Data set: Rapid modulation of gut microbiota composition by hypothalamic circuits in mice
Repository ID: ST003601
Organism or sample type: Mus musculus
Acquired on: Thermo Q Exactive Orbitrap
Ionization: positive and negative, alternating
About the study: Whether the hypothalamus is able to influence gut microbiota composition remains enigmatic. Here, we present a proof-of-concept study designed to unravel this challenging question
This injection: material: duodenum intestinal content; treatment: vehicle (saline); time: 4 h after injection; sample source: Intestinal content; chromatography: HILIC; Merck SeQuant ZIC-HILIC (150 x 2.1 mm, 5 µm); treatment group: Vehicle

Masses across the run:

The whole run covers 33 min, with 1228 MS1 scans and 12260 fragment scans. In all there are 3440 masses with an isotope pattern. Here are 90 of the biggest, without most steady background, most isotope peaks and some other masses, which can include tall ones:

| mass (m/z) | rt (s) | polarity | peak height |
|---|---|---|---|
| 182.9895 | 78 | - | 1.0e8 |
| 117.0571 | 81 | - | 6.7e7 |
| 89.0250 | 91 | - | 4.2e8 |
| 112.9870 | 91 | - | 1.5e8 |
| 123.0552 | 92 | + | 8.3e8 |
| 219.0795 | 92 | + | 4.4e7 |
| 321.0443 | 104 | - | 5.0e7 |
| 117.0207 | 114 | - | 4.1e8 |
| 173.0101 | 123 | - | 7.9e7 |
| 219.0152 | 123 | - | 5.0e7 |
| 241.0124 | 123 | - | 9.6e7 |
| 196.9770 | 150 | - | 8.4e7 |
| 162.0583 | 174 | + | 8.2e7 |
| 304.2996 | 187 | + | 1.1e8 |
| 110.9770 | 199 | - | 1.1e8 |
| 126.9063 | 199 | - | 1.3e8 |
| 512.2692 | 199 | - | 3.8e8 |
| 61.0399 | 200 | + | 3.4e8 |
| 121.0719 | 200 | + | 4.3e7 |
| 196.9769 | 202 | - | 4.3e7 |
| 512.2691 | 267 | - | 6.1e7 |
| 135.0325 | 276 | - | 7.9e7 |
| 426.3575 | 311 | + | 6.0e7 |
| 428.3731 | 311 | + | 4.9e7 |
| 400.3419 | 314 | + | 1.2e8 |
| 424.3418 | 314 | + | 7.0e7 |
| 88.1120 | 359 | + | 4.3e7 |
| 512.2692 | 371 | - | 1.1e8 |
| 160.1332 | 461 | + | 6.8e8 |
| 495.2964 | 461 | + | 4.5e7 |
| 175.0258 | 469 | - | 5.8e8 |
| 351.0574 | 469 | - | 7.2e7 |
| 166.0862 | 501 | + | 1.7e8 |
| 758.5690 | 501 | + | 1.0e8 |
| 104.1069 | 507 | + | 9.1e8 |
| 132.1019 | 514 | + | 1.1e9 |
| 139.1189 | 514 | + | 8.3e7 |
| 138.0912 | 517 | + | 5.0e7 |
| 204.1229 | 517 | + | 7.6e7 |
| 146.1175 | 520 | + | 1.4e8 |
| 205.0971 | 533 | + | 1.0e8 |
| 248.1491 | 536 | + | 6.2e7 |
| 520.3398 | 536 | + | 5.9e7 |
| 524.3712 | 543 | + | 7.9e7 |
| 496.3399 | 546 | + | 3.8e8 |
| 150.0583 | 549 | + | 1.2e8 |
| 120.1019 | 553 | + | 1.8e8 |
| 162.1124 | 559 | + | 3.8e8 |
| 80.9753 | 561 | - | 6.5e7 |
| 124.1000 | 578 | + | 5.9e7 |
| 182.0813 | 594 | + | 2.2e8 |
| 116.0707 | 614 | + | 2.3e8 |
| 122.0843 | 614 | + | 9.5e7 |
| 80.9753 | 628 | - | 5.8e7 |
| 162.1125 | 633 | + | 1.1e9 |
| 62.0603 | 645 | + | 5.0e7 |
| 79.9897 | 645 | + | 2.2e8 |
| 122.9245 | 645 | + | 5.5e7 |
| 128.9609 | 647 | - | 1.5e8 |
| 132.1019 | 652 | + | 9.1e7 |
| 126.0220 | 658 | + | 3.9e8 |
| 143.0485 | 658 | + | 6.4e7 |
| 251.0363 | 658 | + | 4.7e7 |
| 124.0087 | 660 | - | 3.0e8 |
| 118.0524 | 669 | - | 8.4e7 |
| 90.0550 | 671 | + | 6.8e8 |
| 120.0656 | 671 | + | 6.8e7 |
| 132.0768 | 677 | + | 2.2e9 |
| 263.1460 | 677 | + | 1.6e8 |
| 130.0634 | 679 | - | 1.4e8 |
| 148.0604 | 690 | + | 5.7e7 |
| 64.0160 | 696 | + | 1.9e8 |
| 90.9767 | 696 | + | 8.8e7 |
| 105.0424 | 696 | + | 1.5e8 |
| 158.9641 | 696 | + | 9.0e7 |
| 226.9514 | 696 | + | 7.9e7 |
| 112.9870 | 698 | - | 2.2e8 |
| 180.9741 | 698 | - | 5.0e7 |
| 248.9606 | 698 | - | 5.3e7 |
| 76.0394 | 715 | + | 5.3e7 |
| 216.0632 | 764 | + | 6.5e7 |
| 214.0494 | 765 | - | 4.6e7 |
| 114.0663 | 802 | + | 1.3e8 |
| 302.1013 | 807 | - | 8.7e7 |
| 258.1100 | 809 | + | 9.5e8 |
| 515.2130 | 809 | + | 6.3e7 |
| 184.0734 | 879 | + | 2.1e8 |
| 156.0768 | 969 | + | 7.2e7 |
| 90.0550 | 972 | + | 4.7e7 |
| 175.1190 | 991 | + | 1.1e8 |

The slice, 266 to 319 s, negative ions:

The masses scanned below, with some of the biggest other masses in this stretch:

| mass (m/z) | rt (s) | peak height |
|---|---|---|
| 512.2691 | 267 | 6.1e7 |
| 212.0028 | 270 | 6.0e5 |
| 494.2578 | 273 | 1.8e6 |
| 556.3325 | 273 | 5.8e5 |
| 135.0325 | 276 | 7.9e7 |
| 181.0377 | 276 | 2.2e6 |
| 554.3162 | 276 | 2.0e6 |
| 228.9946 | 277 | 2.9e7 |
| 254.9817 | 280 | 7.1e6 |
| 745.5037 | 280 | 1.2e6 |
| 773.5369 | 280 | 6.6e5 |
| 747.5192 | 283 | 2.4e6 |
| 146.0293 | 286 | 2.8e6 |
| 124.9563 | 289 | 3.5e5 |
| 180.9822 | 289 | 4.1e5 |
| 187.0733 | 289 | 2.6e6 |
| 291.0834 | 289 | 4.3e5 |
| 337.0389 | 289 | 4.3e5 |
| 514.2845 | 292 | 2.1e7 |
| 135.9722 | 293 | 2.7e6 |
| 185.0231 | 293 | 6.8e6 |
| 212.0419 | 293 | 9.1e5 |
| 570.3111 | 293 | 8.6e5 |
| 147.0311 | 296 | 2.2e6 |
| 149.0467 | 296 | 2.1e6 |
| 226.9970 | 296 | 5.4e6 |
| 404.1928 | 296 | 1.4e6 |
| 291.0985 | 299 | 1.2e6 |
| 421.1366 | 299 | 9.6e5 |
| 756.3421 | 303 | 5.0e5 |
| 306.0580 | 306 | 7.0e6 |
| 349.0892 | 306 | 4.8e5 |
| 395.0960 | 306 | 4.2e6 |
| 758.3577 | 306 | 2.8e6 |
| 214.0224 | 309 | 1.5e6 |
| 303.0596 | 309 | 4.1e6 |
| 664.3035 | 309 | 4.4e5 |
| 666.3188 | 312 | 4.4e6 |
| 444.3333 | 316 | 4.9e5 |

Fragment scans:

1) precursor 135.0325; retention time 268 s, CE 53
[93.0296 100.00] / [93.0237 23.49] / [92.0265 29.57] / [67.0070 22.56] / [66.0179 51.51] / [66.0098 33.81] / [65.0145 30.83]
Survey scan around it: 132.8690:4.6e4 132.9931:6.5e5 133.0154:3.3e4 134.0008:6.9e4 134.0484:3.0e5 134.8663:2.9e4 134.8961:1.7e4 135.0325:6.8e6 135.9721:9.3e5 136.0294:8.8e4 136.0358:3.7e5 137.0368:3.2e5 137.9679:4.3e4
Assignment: Ion formula probably C5H3N4O-. Much of the strong signal is not assigned to this ion.

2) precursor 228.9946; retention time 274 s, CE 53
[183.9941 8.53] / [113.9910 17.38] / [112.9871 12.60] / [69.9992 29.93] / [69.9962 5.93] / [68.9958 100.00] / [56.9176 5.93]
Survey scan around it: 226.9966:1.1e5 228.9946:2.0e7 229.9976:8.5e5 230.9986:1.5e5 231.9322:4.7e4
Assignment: Ion formula C4H3F6O4-; adduct and structure open. Confidence 0.96. Class: Organooxygen compounds. This scan alone may not settle the call.
Assigned peaks: 68.9958 CF3-

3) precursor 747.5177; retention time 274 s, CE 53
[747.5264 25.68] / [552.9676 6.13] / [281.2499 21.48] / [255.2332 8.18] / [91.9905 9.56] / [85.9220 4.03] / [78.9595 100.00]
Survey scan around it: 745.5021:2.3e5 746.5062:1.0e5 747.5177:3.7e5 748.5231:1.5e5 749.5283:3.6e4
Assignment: Likely the lipid PA 36:1 (C39H75O8P, [M+HCOO]-). This scan alone may not settle the call. Confidence 0.75.
Assigned peaks: 78.9595 O3P-; 255.2332 C16H31O2-; 281.2499 C18H33O2-; 747.5264 C40H76O10P- precursor

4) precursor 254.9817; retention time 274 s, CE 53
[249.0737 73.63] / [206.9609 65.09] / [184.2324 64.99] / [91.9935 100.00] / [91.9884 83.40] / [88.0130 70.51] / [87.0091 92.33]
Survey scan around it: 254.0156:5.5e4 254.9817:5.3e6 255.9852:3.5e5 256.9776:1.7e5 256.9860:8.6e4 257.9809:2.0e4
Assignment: Ion formula C6H7O9S-; adduct and structure open. This scan alone may not settle the call. Much of the strong signal is not assigned to this ion.

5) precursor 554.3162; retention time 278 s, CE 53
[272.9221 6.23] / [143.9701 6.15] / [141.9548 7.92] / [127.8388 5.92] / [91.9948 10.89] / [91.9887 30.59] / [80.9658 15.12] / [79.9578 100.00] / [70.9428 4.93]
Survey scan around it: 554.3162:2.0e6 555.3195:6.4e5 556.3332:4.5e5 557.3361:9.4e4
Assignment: Likely formula C29H49NO7S ([M-H]-, ion C29H48NO7S-). This scan alone may not settle the call. Confidence 0.85.
Assigned peaks: 80.9658 HO3S-

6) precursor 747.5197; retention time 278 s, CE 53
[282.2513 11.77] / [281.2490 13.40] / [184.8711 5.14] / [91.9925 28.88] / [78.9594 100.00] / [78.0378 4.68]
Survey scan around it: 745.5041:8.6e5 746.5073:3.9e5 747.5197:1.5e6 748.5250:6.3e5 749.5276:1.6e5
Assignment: Likely the lipid PA 36:1 (C39H75O8P, [M+HCOO]-). This scan alone may not settle the call. Confidence 0.75.
Assigned peaks: 78.9594 O3P-; 281.2490 C18H33O2-

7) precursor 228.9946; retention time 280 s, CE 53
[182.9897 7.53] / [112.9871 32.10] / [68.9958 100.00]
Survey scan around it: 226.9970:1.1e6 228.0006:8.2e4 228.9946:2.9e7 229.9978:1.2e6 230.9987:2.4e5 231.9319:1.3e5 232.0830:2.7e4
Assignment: Ion formula probably C4H3F6O4-. Confidence 0.84.
Assigned peaks: 68.9958 CF3-; 182.9897 C3HF6O2- loss of CH2O2

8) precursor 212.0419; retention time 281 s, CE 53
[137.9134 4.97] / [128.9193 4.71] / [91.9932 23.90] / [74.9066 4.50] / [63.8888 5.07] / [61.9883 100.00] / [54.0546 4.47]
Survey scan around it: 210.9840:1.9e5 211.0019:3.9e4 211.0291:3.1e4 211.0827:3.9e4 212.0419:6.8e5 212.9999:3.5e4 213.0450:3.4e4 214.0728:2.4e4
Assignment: No annotation.

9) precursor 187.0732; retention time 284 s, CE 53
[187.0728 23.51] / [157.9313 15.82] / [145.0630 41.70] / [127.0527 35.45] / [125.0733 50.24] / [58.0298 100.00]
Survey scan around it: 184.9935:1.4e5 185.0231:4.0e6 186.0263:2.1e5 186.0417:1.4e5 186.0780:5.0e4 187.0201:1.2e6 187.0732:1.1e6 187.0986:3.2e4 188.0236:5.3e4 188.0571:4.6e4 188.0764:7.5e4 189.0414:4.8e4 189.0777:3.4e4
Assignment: Ion formula probably C7H11N2O4-. Confidence 0.88. Class: Carboxylic acids and derivatives. The spectrum may be mixed.
Assigned peaks: 58.0298 C2H4NO-; 145.0630 C5H9N2O3- loss of C2H2O; 187.0728 C7H11N2O4- precursor

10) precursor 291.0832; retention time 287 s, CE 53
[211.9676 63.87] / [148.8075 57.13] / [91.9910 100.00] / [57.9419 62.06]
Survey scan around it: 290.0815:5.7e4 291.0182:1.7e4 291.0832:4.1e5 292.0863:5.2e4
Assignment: Ion formula probably C10H15N2O8-. This scan alone may not settle the call. Much of the strong signal is not assigned to this ion.

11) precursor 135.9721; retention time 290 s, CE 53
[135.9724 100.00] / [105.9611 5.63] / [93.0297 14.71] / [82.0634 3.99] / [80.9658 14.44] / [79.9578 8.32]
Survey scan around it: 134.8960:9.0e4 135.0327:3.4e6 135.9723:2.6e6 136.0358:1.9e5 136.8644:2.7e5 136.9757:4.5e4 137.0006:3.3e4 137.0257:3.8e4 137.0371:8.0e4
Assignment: Reads as inorganic or metal-containing ion. This scan alone may not settle the call. Confidence 0.78.

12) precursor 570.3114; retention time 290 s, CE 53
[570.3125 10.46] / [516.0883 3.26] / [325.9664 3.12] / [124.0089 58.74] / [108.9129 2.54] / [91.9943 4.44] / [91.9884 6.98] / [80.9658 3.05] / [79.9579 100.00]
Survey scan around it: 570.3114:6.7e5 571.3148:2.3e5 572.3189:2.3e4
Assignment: Ion formula probably C29H48NO8S-. Confidence 0.64.

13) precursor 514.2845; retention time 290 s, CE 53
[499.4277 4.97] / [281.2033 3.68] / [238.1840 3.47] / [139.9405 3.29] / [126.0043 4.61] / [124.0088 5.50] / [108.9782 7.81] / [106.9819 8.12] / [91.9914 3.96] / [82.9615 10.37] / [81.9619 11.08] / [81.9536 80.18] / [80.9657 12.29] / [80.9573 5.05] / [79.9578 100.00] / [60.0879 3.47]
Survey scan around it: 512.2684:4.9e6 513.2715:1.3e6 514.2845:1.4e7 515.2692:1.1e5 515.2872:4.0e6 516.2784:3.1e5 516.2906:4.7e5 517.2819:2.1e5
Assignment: Likely formula C26H45NO7S ([M-H]-, ion C26H44NO7S-). Confidence 0.85. Class: Steroids and steroid derivatives.
Assigned peaks: 80.9657 HO3S-; 106.9819 C2H3O3S-; 126.0043 CH4NO6-
Chance of each structure for C26H45NO7S [M-H]-: taurohyocholic acid, CC(CCC(=O)NCCS(=O)(=O)O)C1CCC2C3C(O)C(O)C4CC(O)CCC4(C)C3CCC12C, p=7%; Taurocholic acid, CC(CCC(=O)NCCS(=O)(=O)O)C1CCC2C3C(O)CC4CC(O)CCC4(C)C3CC(O)C12C, p=6%; CC(CCC(=O)NCCS(=O)(=O)O)C1CCC2C3(O)CCC4CC(O)CCC4(C)C3CC(O)C12C, p=4%; other, p=83%

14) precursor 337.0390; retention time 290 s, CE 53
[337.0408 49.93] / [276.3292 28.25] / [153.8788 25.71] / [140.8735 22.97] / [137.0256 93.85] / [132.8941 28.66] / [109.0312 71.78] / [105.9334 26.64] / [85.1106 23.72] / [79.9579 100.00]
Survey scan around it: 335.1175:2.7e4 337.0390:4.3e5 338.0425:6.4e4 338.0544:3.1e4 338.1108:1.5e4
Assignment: Likely formula C15H14O7S ([M-H]-, ion C15H13O7S-).

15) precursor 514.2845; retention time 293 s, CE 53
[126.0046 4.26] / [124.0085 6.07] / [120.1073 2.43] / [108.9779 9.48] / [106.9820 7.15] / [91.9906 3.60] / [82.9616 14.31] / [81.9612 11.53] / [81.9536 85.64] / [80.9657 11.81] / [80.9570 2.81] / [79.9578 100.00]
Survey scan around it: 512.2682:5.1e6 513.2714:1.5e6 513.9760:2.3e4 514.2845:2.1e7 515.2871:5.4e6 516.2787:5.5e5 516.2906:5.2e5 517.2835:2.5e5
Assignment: Likely formula C26H45NO7S ([M-H]-, ion C26H44NO7S-). Confidence 0.85. Class: Steroids and steroid derivatives.
Assigned peaks: 80.9657 HO3S-; 106.9820 C2H3O3S-; 124.0085 C2H6NO3S-; 126.0046 CH4NO6-
Chance of each structure for C26H45NO7S [M-H]-: taurohyocholic acid, CC(CCC(=O)NCCS(=O)(=O)O)C1CCC2C3C(O)C(O)C4CC(O)CCC4(C)C3CCC12C, p=7%; Taurocholic acid, CC(CCC(=O)NCCS(=O)(=O)O)C1CCC2C3C(O)CC4CC(O)CCC4(C)C3CC(O)C12C, p=6%; CC(CCC(=O)NCCS(=O)(=O)O)C1CCC2C3(O)CCC4CC(O)CCC4(C)C3CC(O)C12C, p=4%; other, p=83%

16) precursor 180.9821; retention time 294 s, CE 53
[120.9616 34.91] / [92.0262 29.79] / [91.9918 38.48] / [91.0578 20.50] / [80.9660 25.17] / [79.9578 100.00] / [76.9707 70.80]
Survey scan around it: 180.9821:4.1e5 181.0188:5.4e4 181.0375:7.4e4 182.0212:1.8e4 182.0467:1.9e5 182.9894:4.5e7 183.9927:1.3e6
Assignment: Reads as inorganic or metal-containing ion. Confidence 0.80.

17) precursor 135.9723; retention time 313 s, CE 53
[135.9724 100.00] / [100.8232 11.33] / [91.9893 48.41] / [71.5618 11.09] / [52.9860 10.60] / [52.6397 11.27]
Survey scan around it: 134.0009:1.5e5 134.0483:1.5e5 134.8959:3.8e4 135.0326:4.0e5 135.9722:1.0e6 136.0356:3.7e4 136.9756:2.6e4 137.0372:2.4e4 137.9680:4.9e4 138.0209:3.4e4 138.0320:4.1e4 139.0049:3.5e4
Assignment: Reads as inorganic or metal-containing ion. This scan alone may not settle the call. Confidence 0.78.

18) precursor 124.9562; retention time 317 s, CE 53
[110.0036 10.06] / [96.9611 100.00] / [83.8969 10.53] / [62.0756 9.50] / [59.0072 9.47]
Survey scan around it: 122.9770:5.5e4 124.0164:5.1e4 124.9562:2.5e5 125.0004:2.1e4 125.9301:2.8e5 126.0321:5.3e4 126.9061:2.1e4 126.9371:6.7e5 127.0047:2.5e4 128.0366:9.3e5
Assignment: Ion formula probably CH3O3P2-. Confidence 0.51.

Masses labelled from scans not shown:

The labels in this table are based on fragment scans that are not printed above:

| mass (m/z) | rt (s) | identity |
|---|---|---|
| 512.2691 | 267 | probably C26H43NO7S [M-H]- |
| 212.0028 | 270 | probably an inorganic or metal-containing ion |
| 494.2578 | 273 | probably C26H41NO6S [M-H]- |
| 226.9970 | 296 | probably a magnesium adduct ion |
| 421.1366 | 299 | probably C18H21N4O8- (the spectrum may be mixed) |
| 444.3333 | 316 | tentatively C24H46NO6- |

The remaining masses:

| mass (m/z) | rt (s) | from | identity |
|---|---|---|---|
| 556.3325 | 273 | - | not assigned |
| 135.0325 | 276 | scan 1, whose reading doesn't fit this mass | not assigned |
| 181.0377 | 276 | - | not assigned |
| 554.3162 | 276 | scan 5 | probably C29H49NO7S [M-H]- |
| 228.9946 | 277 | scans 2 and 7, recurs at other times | probably C4H3F6O4- (perhaps background, or a peak's tail) |
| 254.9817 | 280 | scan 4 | probably C6H7O9S- (the spectrum may be mixed) |
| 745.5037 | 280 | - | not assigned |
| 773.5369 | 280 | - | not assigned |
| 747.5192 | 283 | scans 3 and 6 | likely PA 36:1, C39H75O8P [M+HCOO]- |
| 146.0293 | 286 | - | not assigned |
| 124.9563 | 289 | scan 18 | tentatively CH3O3P2- |
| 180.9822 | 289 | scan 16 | probably an inorganic or metal-containing ion |
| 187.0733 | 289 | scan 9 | tentatively C7H11N2O4- (the spectrum may be mixed) |
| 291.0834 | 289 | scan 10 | tentatively C10H15N2O8- (the spectrum may be mixed) |
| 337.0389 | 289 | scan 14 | probably C15H14O7S [M-H]- |
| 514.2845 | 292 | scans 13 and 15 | probably C26H45NO7S [M-H]- |
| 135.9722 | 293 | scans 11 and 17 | probably an inorganic or metal-containing ion |
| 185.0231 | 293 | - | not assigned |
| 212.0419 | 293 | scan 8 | not assigned |
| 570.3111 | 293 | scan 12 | tentatively C29H48NO8S- |
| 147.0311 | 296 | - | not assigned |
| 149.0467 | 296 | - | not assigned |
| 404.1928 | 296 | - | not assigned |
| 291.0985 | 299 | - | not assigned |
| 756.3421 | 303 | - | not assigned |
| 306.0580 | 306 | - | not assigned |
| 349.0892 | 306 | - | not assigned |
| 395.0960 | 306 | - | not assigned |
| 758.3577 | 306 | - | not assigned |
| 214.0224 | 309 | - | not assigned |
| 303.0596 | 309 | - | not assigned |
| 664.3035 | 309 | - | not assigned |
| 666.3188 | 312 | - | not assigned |